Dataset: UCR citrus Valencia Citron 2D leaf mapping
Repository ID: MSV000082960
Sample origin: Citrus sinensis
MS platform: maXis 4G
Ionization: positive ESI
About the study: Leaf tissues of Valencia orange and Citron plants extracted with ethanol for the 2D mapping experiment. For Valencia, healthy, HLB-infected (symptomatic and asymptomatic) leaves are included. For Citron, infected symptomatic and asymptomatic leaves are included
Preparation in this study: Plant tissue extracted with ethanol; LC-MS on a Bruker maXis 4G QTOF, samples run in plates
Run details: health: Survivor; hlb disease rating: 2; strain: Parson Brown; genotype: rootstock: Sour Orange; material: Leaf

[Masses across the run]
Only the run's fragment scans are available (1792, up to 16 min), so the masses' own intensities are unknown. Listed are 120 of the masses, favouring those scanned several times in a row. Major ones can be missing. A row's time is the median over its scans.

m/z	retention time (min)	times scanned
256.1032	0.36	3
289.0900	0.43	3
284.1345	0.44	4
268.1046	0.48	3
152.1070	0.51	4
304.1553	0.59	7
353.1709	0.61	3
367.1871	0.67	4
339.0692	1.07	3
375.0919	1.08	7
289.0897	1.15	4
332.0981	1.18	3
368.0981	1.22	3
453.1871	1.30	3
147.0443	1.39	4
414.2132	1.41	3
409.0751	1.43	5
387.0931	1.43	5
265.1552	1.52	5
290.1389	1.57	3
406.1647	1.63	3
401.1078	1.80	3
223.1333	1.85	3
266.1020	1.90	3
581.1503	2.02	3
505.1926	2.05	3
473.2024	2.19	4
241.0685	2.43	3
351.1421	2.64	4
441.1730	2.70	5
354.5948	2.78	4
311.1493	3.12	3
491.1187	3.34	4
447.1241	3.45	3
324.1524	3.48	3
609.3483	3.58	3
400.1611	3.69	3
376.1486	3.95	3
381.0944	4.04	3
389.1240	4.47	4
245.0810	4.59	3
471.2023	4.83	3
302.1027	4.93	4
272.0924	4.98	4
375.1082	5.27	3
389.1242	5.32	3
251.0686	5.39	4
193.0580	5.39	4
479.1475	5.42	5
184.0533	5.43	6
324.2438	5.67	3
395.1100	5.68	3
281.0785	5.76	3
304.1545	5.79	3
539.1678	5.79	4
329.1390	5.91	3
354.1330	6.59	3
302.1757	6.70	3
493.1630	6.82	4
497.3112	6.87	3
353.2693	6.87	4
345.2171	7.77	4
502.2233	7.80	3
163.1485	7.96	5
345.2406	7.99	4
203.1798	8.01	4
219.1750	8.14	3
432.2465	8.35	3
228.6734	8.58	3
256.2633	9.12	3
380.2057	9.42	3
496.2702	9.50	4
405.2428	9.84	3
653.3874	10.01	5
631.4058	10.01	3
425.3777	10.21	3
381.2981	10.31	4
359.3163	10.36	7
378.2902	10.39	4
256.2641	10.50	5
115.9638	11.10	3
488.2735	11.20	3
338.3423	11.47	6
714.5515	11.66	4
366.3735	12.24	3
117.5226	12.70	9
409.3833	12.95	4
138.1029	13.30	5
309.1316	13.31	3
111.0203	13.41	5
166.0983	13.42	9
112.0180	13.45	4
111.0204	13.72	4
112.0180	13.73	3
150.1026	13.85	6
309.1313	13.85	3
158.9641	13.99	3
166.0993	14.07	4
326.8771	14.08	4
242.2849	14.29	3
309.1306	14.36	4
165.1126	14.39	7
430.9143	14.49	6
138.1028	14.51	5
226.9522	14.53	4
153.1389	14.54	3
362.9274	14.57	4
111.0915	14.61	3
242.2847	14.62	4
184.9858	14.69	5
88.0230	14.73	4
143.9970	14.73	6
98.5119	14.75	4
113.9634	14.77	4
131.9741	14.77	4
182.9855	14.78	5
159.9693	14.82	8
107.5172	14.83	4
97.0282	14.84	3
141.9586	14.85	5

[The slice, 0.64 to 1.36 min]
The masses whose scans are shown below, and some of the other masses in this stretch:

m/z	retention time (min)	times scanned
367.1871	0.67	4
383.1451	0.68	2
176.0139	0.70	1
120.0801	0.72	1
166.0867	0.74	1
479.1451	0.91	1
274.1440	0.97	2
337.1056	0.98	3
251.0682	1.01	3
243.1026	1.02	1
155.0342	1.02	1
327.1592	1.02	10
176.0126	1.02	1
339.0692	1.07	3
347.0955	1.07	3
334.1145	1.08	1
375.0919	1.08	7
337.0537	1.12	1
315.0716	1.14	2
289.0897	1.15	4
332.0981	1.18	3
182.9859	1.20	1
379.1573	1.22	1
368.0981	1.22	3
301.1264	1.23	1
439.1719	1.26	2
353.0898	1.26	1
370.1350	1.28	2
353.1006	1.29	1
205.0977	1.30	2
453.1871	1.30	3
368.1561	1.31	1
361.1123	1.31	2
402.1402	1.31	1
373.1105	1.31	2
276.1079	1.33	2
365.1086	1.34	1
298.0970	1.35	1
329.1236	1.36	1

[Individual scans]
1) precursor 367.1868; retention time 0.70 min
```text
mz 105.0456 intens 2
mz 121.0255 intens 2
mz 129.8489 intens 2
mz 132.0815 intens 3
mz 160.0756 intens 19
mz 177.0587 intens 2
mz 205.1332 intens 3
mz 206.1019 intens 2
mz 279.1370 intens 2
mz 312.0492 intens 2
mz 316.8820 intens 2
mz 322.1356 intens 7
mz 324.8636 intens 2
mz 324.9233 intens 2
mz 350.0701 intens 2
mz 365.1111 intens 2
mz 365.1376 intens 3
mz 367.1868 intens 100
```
C18H27N2O6+; most likely C18H26N2O6 as [M+H]+. No structure assigned. A better scan would help confirm this.
Chance of each structure for C18H26N2O6 [M+H]+: CN(C)CCc1c[nH]c2ccc(OC3OC(CO)C(O)C(O)C3O)cc12 0.48; CN(C)CCc1c[nH]c2cc(OC3OC(CO)C(O)C(O)C3O)ccc12 0.17; other 0.35

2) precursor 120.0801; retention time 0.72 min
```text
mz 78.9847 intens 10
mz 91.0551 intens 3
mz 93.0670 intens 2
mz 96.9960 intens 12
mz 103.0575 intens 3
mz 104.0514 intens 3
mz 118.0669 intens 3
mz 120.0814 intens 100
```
Best ion formula, uncertain: C8H10N+.

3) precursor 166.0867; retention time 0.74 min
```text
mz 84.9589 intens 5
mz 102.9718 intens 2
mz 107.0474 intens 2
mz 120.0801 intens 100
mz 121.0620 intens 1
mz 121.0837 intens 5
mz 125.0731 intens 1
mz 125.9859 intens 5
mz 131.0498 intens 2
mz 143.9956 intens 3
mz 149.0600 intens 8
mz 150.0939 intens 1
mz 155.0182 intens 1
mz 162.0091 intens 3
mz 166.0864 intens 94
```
Best structure, with high confidence: Phenylalanine, NC(Cc1ccccc1)C(=O)O (C9H11NO2, [M+H]+). Class: Carboxylic acids and derivatives. A better scan would help confirm this.
Chance of each structure for C9H11NO2 [M+H]+: Phenylalanine, NC(Cc1ccccc1)C(=O)O 0.91; other 0.09

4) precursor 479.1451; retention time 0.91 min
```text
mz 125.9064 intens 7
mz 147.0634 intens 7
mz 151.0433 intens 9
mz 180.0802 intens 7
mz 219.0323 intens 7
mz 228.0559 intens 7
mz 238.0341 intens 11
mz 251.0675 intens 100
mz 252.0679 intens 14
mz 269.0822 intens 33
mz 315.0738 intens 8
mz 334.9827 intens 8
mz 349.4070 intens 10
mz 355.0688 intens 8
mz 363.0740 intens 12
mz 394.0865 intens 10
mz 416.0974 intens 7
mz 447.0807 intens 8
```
Composition C28H24NaO6+; not identified further. A better scan would help confirm this.

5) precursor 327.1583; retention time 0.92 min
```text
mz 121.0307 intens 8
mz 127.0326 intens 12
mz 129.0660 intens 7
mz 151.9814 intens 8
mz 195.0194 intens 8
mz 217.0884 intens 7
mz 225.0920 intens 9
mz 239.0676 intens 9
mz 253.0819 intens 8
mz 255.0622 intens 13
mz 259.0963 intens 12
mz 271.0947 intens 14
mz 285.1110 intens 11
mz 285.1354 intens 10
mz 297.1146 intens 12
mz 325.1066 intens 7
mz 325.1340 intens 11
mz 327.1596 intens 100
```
C20H23O4+; most likely C20H22O4 as [M+H]+. No structure assigned.

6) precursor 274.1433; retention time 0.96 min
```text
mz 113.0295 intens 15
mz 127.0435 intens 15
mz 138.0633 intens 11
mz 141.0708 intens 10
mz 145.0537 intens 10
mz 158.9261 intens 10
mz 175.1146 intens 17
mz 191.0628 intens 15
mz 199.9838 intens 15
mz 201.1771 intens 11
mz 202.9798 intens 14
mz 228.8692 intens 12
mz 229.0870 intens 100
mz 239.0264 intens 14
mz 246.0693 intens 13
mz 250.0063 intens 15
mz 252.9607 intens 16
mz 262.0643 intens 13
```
Best ion formula, uncertain: C16H20NO3+. A better scan would help confirm this. Some main peaks are unassigned, so the spectrum may be mixed.

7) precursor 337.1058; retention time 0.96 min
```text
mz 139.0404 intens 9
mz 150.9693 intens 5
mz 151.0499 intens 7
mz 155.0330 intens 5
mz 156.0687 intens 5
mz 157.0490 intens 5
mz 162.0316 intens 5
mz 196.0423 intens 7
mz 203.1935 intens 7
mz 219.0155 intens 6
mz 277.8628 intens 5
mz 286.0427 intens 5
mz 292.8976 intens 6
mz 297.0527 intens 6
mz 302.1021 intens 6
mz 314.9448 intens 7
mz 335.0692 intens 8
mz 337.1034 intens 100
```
Best ion formula, uncertain: C18H18NaO5+. This ion alone may not settle the call.

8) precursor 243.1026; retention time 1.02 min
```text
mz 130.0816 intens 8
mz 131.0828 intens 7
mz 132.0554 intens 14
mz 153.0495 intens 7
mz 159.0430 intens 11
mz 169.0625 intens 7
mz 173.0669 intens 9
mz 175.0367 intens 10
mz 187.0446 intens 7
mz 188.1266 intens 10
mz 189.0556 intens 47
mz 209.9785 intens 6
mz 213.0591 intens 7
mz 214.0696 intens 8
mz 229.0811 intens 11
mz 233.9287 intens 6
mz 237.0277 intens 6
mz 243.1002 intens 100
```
Assigned ions: 189.0556 C11H9O3+, 159.0430 C10H7O2+. Best ion formula, uncertain: C15H15O3+.

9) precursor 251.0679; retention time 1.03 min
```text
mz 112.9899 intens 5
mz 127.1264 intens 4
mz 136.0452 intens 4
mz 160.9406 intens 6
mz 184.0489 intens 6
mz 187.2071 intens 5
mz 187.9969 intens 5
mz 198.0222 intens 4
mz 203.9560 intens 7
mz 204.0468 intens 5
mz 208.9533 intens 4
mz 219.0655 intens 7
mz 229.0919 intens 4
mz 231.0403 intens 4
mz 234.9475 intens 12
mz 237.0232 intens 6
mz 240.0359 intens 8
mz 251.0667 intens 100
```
Composition C14H12NaO3+; not identified further. This ion alone may not settle the call.

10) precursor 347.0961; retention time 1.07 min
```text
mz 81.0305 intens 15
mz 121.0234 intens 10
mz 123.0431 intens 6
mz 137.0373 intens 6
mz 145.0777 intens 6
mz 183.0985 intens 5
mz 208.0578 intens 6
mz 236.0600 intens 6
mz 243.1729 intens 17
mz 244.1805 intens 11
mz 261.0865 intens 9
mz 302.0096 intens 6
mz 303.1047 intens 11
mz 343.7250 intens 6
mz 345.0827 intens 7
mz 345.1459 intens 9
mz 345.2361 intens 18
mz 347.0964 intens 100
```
Composition C12H20NaO10+; not identified further. This ion alone may not settle the call.

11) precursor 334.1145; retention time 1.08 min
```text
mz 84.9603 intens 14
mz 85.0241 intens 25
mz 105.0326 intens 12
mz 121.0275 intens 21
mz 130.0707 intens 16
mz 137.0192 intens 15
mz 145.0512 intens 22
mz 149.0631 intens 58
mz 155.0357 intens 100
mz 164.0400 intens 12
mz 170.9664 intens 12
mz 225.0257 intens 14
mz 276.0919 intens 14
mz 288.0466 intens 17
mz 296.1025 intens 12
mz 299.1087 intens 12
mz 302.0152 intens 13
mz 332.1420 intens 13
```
Best ion formula, uncertain: C13H20NO9+. A better scan would help confirm this. Some main peaks are unassigned, so the spectrum may be mixed.

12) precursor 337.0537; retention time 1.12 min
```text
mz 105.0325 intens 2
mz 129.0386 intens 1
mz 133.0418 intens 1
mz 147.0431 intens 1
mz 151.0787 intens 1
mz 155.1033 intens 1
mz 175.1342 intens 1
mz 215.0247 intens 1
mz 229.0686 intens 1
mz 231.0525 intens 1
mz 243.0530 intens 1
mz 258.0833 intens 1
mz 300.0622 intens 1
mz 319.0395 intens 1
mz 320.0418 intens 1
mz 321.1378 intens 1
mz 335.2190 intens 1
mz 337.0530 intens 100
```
Composition C13H14NaO9+; not identified further. This ion alone may not settle the call.

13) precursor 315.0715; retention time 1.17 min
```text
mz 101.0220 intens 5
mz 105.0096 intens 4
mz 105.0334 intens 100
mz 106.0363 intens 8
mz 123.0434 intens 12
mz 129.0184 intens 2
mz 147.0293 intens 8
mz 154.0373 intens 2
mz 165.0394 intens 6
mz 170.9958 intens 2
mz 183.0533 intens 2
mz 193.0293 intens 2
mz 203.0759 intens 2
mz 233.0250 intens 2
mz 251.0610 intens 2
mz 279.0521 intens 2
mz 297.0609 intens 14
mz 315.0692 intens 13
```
[M+H]+ of C13H14O9; best candidate, uncertain: 2-benzoyloxy-3,4,5-trihydroxyhexanedioic acid, O=C(OC(C(=O)O)C(O)C(O)C(O)C(=O)O)c1ccccc1.
Chance of each structure for C13H14O9 [M+H]+: 2-benzoyloxy-3,4,5-trihydroxyhexanedioic acid, O=C(OC(C(=O)O)C(O)C(O)C(O)C(=O)O)c1ccccc1 0.63; other 0.37

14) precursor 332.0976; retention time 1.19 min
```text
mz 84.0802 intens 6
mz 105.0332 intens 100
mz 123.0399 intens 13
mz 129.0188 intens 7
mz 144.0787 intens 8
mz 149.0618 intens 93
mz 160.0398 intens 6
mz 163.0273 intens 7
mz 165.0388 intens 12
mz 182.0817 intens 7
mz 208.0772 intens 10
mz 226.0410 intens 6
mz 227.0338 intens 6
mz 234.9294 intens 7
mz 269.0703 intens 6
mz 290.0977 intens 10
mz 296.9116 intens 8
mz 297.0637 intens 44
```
Comes out with scan 13, and together they fit one molecule, C13H14O9, as [M+H]+ there and [M+NH4]+ here. The ion is then C13H18NO9+.

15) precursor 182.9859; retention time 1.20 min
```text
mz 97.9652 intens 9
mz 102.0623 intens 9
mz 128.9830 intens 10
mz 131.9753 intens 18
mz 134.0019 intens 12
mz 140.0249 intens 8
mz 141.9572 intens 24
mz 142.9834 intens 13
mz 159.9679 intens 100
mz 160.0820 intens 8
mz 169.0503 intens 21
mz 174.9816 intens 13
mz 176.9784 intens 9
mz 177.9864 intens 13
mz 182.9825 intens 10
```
Likely inorganic or metal-containing ion. A better scan would help confirm this.

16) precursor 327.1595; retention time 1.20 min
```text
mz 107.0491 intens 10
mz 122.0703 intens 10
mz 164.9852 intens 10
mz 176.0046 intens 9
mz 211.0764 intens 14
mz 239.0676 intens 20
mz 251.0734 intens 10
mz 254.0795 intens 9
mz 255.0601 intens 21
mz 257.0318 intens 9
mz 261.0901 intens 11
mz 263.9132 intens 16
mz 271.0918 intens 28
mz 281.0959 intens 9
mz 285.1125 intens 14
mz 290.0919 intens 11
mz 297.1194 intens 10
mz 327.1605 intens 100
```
Best ion formula, uncertain: C20H23O4+.

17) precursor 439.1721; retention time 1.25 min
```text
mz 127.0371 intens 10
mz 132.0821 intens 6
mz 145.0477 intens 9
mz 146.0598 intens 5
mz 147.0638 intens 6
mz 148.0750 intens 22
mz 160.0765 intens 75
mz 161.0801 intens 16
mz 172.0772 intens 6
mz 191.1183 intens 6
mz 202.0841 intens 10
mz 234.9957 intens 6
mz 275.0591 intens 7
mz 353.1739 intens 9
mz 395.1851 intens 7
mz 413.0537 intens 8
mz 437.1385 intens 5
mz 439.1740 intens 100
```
C20H27N2O9+; most likely C20H26N2O9 as [M+H]+. No structure assigned. A better scan would help confirm this.
Chance of each structure for C20H26N2O9 [M+H]+: CNCCc1c[nH]c2ccc(OC3OC(COC(=O)CC(=O)O)C(O)C(O)C3O)cc12 (in silico) 0.16; other 0.84

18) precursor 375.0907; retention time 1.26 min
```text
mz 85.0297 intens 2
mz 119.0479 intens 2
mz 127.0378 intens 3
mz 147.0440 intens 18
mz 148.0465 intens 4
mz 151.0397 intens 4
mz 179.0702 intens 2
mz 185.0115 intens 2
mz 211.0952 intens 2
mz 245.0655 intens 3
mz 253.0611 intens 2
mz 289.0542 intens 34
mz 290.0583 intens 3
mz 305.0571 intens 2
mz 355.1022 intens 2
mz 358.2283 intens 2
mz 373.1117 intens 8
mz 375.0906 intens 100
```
C13H20NaO11+; most likely C13H20O11 as [M+Na]+. No structure assigned. A better scan would help confirm this.
Chance of each structure for C13H20O11 [M+Na]+: CC(C)(OC1OC(COC(=O)CC(=O)O)C(O)C(O)C1O)C(=O)O (in silico) 0.12; other 0.88

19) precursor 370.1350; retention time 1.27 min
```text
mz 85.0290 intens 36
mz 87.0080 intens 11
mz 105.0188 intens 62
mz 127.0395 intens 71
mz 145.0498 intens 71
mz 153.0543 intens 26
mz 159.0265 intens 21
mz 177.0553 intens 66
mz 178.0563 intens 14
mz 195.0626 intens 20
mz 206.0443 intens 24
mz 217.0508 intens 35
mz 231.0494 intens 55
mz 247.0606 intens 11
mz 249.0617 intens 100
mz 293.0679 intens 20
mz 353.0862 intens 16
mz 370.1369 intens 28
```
Composition C13H24NO11+; not identified further. A better scan would help confirm this.

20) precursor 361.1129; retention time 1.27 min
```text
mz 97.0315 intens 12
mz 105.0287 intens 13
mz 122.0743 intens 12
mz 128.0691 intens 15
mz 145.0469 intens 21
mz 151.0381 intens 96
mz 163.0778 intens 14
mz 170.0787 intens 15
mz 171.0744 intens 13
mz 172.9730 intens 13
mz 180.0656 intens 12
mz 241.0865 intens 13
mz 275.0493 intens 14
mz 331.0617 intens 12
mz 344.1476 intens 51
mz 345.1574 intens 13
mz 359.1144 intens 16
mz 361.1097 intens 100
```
Best ion formula, uncertain: C15H21O10+. This spectrum alone may not be enough to confirm it. Some main peaks are unassigned, so the spectrum may be mixed.

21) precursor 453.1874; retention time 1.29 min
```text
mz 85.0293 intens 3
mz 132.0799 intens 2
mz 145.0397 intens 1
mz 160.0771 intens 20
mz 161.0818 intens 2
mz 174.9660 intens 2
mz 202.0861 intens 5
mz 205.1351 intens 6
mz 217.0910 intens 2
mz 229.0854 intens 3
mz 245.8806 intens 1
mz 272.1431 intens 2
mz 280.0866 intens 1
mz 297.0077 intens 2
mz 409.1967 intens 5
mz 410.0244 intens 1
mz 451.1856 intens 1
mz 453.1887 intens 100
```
C21H29N2O9+; most likely C21H28N2O9 as [M+H]+. No structure assigned. A better scan would help confirm this.
Chance of each structure for C21H28N2O9 [M+H]+: CN(C)CCc1c[nH]c2ccc(OC3OC(COC(=O)CC(=O)O)C(O)C(O)C3O)cc12 (in silico) 0.10; CN(C)CCc1c[nH]c2cccc(OC3OC(COC(=O)CC(=O)O)C(O)C(O)C3O)c12 (in silico) 0.05; other 0.85

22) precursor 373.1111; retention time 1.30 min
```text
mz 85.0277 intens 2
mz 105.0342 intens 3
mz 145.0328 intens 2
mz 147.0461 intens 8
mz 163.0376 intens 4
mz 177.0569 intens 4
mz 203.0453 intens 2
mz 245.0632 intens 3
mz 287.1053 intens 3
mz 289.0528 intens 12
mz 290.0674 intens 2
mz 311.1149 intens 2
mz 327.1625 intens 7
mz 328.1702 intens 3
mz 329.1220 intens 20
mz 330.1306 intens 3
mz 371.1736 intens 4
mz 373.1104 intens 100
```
Best ion formula, uncertain: C14H22NaO10+. A better scan would help confirm this.

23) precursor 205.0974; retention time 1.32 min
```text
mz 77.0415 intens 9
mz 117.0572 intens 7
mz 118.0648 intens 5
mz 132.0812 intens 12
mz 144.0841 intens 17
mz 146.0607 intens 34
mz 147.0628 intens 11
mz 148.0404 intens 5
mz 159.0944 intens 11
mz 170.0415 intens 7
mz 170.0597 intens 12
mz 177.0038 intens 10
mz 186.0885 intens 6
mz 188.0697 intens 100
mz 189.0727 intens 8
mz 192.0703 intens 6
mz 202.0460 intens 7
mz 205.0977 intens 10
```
Likely Tryptophan, NC(Cc1c[nH]c2ccccc12)C(=O)O (C11H12N2O2, [M+H]+). A better scan would help confirm this.
Chance of each structure for C11H12N2O2 [M+H]+: Tryptophan, NC(Cc1c[nH]c2ccccc12)C(=O)O 0.87; other 0.13

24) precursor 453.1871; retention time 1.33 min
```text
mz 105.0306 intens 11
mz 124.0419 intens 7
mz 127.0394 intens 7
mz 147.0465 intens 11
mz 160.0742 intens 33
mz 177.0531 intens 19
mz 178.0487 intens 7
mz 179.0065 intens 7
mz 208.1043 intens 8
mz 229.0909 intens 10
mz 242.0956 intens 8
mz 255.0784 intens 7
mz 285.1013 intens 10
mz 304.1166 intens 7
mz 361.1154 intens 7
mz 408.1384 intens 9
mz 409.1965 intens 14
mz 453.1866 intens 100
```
C21H29N2O9+; most likely C21H28N2O9 as [M+H]+. No structure assigned. A better scan would help confirm this.
Chance of each structure for C21H28N2O9 [M+H]+: CN(C)CCc1c[nH]c2ccc(OC3OC(COC(=O)CC(=O)O)C(O)C(O)C3O)cc12 (in silico) 0.10; CN(C)CCc1c[nH]c2cccc(OC3OC(COC(=O)CC(=O)O)C(O)C(O)C3O)c12 (in silico) 0.05; other 0.85

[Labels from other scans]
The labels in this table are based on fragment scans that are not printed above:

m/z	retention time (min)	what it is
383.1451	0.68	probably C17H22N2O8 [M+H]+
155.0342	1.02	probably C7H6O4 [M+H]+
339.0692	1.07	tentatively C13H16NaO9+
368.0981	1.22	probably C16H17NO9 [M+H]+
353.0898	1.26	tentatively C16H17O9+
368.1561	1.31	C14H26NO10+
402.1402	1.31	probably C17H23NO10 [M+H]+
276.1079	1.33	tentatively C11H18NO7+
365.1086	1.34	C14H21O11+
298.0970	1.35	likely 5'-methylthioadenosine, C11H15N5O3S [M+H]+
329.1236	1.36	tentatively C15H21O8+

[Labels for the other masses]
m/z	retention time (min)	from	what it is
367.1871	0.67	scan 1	probably C18H26N2O6 [M+H]+
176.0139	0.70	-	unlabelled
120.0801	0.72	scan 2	tentatively C8H10N+
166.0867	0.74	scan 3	likely Phenylalanine, C9H11NO2 [M+H]+
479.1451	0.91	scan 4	probably C28H24NaO6+
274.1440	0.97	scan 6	tentatively C16H20NO3+ (the spectrum may be mixed)
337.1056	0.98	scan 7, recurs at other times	tentatively C18H18NaO5+ (perhaps background, or a peak's tail)
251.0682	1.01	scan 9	probably C14H12NaO3+
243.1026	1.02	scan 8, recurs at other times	tentatively C15H15O3+ (perhaps background, or a peak's tail)
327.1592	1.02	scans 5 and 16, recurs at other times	probably C20H22O4 [M+H]+ (perhaps background, or a peak's tail)
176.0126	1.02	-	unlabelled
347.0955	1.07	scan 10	probably C12H20NaO10+
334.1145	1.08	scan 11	tentatively C13H20NO9+ (the spectrum may be mixed)
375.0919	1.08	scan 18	probably C13H20O11 [M+Na]+
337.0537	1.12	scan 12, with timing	probably [M+Na]+ of the molecule that gives 315.0716 (C13H14O9)
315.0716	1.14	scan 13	tentatively 2-benzoyloxy-3,4,5-trihydroxyhexanedioic acid, C13H14O9 [M+H]+
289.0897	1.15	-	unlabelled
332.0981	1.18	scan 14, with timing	probably [M+NH4]+ of the molecule that gives 315.0716 (C13H14O9)
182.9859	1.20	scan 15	probably an inorganic or metal-containing ion
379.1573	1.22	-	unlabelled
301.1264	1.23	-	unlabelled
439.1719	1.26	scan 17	probably C20H26N2O9 [M+H]+
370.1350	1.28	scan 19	probably C13H24NO11+
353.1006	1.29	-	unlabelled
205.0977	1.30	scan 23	likely Tryptophan, C11H12N2O2 [M+H]+
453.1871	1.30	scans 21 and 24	probably C21H28N2O9 [M+H]+
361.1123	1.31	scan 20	tentatively C15H21O10+ (the spectrum may be mixed)
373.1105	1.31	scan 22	tentatively C14H22NaO10+

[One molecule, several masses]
- At 1.14 min, 3 masses probably come from one molecule, tentatively 2-benzoyloxy-3,4,5-trihydroxyhexanedioic acid (C13H14O9): 315.0716 [M+H]+, 337.0537 [M+Na]+ and 332.0981 [M+NH4]+.